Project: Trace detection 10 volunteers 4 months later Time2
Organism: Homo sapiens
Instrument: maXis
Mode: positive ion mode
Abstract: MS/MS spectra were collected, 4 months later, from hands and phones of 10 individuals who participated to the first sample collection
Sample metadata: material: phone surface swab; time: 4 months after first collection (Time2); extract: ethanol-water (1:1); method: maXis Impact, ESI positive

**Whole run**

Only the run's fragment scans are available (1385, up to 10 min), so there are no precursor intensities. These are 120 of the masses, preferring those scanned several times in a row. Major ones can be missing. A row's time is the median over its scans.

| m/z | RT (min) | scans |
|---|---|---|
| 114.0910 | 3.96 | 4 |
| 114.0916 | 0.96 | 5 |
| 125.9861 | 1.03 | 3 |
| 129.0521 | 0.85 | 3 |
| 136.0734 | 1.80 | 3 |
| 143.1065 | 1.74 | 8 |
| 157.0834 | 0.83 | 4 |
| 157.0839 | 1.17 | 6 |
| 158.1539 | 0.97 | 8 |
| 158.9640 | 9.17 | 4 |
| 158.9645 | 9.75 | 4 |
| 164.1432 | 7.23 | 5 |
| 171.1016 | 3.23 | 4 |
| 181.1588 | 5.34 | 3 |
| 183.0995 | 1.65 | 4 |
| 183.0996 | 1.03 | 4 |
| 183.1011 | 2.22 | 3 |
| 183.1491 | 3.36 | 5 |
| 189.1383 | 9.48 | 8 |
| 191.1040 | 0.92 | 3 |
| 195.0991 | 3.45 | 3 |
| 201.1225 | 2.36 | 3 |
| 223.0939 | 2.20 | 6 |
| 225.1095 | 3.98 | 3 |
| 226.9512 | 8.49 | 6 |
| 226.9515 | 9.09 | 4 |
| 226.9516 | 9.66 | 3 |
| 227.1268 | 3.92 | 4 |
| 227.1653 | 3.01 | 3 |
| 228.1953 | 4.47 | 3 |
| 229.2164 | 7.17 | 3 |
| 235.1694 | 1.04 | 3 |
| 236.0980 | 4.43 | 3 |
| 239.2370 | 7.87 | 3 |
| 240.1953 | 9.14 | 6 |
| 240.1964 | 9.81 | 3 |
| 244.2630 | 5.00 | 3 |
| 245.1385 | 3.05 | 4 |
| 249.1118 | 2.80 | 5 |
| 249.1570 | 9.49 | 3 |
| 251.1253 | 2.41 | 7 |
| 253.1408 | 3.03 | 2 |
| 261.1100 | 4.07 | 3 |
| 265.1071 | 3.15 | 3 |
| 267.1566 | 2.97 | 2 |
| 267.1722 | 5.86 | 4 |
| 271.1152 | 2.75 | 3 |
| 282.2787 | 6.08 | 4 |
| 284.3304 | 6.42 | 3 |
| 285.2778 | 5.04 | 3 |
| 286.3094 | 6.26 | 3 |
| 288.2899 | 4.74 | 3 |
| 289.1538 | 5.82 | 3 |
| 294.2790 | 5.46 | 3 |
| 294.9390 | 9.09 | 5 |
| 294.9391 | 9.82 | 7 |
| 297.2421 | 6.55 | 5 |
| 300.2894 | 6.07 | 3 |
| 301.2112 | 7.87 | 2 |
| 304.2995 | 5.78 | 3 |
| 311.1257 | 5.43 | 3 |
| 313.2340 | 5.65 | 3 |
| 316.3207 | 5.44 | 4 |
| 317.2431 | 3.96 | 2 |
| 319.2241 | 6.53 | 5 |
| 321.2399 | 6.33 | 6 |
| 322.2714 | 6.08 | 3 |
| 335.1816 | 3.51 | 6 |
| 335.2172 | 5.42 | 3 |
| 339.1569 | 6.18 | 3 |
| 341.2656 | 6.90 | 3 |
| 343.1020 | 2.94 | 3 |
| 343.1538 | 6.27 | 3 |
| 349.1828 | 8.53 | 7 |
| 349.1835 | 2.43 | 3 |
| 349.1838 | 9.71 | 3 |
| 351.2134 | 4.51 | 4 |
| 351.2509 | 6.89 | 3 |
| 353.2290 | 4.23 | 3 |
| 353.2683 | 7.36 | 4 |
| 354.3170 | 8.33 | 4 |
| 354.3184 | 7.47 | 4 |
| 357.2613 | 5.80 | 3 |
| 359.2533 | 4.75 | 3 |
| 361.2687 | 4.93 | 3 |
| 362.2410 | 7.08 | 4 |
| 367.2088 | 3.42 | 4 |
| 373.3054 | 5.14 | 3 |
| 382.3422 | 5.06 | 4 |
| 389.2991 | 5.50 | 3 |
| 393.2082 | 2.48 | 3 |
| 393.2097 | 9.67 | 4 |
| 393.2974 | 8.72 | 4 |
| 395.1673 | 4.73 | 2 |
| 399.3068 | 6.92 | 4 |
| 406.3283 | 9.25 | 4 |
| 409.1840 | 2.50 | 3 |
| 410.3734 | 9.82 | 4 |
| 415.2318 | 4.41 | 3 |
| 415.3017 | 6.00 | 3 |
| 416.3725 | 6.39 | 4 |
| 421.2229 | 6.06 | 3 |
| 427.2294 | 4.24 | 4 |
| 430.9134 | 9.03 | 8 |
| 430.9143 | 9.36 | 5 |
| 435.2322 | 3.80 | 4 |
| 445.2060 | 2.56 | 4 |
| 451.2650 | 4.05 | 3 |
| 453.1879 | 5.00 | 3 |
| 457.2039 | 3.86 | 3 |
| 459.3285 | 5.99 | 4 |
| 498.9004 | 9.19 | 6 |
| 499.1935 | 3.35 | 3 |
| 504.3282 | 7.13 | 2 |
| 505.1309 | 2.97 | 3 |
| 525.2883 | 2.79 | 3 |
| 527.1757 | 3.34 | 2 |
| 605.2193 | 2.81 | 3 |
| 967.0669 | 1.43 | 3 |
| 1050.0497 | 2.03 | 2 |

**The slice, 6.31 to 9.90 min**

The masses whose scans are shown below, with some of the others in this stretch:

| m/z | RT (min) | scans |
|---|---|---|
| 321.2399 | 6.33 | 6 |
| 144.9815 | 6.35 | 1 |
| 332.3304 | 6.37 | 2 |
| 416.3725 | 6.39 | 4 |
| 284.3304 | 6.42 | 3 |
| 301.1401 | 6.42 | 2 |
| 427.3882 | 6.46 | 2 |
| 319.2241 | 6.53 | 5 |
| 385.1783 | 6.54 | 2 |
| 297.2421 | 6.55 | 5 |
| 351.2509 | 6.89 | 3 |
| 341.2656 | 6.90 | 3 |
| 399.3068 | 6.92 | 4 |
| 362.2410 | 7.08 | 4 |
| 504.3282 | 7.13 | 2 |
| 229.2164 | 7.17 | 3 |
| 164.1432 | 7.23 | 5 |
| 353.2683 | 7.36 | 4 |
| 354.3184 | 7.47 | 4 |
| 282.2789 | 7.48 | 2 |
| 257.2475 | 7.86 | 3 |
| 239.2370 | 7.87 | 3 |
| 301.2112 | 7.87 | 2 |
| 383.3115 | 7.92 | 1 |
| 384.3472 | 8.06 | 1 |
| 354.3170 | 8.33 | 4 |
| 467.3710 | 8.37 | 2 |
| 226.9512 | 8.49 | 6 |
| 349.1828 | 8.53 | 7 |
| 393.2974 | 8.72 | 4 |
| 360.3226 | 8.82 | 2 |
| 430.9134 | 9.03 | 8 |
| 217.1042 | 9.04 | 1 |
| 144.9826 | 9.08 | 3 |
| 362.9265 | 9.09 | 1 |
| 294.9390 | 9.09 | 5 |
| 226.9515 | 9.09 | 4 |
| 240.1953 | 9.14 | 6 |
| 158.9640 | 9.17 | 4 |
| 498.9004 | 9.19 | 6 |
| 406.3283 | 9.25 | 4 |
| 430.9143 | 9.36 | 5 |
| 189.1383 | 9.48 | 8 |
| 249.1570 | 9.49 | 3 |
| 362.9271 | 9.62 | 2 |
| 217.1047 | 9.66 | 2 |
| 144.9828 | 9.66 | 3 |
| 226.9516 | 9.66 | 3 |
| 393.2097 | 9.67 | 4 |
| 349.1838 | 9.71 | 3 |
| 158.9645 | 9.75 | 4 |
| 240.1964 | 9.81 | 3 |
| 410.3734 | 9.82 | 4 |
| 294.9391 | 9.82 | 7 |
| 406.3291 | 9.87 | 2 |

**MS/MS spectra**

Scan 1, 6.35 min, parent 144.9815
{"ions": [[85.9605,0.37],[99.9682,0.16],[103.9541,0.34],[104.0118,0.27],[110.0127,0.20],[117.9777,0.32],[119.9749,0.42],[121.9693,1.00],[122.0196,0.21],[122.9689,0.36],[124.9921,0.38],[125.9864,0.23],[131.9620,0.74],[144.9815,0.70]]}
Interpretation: Ion formula probably C5H2N2NaS+. The call may need more than this one scan. Much of the strong signal is not assigned to this ion.

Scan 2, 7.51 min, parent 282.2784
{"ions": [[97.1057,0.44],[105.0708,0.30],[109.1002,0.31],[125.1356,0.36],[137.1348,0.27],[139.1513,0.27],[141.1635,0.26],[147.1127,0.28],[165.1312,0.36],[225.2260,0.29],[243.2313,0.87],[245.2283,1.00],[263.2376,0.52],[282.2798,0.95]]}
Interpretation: The ion is C18H36NO+. A better scan would help confirm this. Much of the strong signal is not assigned to this ion.

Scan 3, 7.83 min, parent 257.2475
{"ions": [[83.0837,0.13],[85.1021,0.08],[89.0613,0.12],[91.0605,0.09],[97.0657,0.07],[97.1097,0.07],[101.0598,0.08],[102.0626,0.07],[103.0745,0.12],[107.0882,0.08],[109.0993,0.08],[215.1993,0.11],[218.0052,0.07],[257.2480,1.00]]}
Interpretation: The ion is C16H33O2+. (p = 0.98). Likely class: Fatty Acyls.
Peaks:
- 83.0837 C6H11+ (loss of C10H22O2)
- 85.1021 C6H13+ (loss of C10H20O2)
- 97.0657 C6H9O+
- 101.0598 C5H9O2+ (loss of C11H24)
- 103.0745 C5H11O2+ (loss of C11H22)
- 109.0993 C8H13+
- 215.1993 C13H27O2+ (loss of C3H6)
- 257.2480 C16H33O2+ (precursor)
Structure candidates for C16H32O2 [M+H]+, most likely first:
- Methyl pentadecanoate, CCCCCCCCCCCCCCC(=O)OC, p=10%
- Palmitic acid, CCCCCCCCCCCCCCCC(=O)O, p=4%
- none of these, p=86%

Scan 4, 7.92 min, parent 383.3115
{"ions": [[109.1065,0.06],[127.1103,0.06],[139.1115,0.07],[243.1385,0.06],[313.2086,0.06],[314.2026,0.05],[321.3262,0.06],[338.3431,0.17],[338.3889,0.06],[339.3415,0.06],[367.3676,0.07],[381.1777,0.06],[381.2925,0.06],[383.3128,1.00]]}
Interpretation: Ion formula probably C21H44NaO4+. Another ion of the same compound would help confirm this.

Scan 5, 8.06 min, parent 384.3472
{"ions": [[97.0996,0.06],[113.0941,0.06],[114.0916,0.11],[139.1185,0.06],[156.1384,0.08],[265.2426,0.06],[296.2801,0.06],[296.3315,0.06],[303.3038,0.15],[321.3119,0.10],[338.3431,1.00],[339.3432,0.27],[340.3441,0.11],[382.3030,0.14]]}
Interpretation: The ion is C23H46NO3+. (p = 0.93).
Peaks:
- 97.0996 C7H13+
- 113.0941 C7H13O+
- 114.0916 C6H12NO+
- 156.1384 C9H18NO+
- 296.3315 C20H42N+ (loss of C3H4O3)
- 303.3038 C22H39+
- 321.3119 C22H41O+ (loss of CH5NO2)
- 338.3431 C22H44NO+ (loss of CH2O2)

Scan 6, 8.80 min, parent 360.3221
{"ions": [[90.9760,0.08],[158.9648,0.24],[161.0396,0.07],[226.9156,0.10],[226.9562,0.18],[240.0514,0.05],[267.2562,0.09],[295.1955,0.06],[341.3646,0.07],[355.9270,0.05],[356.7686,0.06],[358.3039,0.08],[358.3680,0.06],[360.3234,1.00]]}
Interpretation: The ion is C22H43NNaO+. Another ion of the same compound would help confirm this.

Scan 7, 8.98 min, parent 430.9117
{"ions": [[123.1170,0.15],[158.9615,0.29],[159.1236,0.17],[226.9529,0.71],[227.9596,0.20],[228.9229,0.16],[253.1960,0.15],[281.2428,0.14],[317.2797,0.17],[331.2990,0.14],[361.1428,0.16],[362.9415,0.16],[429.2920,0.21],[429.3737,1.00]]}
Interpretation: Likely salt cluster ion. A better scan would help confirm this. (p = 0.78)

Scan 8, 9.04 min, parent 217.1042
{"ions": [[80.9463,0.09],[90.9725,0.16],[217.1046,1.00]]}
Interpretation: Likely inorganic or metal-containing ion. A better scan would help confirm this. (p = 0.75)

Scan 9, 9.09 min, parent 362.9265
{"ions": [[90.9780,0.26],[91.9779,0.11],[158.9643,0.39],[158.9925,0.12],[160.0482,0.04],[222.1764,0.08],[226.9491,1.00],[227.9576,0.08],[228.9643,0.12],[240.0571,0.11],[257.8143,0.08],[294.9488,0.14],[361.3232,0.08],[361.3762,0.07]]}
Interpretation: Likely salt cluster ion. (p = 0.80)

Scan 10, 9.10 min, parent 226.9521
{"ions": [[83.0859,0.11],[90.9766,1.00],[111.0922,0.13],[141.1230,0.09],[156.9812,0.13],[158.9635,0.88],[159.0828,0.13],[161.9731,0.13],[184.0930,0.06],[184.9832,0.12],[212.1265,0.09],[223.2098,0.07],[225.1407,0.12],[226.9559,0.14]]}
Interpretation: Likely salt cluster ion. (p = 0.80)

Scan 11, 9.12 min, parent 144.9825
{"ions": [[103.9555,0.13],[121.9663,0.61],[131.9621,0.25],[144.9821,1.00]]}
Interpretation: Ion formula probably C5H2N2NaS+. A better scan would help confirm this.

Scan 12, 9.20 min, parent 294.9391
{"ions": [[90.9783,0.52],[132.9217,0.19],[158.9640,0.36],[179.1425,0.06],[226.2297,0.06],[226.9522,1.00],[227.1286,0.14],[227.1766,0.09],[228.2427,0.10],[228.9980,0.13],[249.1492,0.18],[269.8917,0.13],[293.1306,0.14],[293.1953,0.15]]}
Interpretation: Likely salt cluster ion. (p = 0.80)

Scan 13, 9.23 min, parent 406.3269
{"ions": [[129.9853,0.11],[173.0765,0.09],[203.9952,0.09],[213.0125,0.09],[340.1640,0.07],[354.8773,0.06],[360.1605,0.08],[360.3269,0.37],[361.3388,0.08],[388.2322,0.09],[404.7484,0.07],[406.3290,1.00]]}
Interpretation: Ion formula probably C23H45NNaO3+. Another ion of the same compound would help confirm this.

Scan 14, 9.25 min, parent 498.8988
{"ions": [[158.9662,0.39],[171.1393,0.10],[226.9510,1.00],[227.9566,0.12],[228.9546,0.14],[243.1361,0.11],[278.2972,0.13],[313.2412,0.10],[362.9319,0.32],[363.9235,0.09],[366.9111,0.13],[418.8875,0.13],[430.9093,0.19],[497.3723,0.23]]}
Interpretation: Likely salt cluster ion. A better scan would help confirm this. (p = 0.77)

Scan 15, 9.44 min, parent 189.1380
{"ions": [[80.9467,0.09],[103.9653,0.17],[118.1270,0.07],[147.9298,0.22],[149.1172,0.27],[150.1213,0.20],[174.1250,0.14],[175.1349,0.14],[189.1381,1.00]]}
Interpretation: Ion formula probably C12H17N2+. A better scan would help confirm this.

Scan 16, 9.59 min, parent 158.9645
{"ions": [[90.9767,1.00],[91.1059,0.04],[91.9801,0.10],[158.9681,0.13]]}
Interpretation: Likely salt cluster ion. A better scan would help confirm this. (p = 0.85)

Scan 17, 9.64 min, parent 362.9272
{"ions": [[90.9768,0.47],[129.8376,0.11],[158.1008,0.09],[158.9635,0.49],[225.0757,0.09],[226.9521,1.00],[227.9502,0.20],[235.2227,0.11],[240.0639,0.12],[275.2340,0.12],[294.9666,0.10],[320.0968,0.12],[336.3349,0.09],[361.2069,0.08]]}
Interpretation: Likely salt cluster ion. (p = 0.80)

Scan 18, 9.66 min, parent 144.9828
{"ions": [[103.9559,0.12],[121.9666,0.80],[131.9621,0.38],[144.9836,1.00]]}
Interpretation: Reads as chromium adduct ion (CrC2H7NO3+). (p = 0.86)

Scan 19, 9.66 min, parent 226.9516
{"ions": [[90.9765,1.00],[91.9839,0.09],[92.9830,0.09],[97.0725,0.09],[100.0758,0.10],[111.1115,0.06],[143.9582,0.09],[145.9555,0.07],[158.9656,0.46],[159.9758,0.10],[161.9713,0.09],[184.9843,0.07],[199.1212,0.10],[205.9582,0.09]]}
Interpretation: Likely salt cluster ion. (p = 0.80)

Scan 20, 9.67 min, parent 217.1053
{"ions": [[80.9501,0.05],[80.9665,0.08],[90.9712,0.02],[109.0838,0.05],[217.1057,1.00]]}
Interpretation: Likely inorganic or metal-containing ion. A better scan would help confirm this. (p = 0.76)

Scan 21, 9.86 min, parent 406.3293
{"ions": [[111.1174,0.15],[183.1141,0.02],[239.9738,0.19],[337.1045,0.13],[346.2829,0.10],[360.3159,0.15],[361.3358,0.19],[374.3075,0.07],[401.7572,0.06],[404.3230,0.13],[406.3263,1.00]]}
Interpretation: Ion formula probably C25H44NO3+. A better scan would help confirm this.

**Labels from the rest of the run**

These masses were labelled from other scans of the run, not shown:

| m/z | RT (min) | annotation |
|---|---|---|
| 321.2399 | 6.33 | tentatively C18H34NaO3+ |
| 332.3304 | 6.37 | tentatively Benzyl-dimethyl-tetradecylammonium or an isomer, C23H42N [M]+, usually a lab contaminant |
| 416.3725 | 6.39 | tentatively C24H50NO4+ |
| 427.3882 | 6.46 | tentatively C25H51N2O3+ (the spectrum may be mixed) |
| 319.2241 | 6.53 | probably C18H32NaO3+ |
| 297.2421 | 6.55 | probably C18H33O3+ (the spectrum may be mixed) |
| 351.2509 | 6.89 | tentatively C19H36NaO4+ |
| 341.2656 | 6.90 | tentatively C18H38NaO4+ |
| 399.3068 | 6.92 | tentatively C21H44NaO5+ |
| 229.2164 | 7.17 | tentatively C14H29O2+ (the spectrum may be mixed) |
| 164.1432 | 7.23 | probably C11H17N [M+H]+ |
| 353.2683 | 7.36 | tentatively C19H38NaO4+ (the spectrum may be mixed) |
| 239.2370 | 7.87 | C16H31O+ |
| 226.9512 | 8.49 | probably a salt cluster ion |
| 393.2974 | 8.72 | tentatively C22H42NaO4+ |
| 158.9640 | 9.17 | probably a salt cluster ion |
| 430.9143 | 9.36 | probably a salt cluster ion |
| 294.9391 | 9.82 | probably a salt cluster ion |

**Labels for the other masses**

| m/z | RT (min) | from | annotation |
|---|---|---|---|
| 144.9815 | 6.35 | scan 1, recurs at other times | tentatively C5H2N2NaS+ (the spectrum may be mixed) (perhaps background, or a peak's tail) |
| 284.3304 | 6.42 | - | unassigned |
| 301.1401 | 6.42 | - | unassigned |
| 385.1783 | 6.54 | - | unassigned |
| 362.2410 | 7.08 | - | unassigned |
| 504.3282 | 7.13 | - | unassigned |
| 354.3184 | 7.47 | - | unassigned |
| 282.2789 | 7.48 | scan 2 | probably C18H36NO+ (the spectrum may be mixed) |
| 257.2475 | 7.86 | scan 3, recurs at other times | C16H33O2+ (perhaps background, or a peak's tail) |
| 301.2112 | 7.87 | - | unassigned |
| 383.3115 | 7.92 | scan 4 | tentatively C21H44NaO4+ |
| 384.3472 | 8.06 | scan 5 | C23H46NO3+ |
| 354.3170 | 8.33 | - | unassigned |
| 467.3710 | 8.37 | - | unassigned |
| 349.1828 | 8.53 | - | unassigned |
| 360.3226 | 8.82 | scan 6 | probably C22H43NNaO+ |
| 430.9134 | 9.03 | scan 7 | probably a salt cluster ion |
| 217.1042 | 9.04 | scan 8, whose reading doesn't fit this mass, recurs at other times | unassigned (perhaps background, or a peak's tail) |
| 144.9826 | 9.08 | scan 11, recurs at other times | tentatively C5H2N2NaS+ (perhaps background, or a peak's tail) |
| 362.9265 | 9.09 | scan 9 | probably a salt cluster ion |
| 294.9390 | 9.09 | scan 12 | probably a salt cluster ion |
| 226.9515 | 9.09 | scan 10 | probably a salt cluster ion |
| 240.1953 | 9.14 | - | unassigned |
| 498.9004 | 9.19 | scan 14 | probably a salt cluster ion |
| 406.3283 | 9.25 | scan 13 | tentatively C23H45NNaO3+ |
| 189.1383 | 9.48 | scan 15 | tentatively C12H17N2+ |
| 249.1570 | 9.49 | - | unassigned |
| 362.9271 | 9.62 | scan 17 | probably a salt cluster ion |
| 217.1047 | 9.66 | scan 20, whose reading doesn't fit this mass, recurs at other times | unassigned (perhaps background, or a peak's tail) |
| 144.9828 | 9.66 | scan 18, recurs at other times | probably a chromium adduct ion (perhaps background, or a peak's tail) |
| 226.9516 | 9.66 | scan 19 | probably a salt cluster ion |
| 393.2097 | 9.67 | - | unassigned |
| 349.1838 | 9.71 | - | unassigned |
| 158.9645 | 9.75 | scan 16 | probably a salt cluster ion |
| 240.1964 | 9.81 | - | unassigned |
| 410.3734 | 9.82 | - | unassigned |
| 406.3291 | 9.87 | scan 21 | tentatively C25H44NO3+ |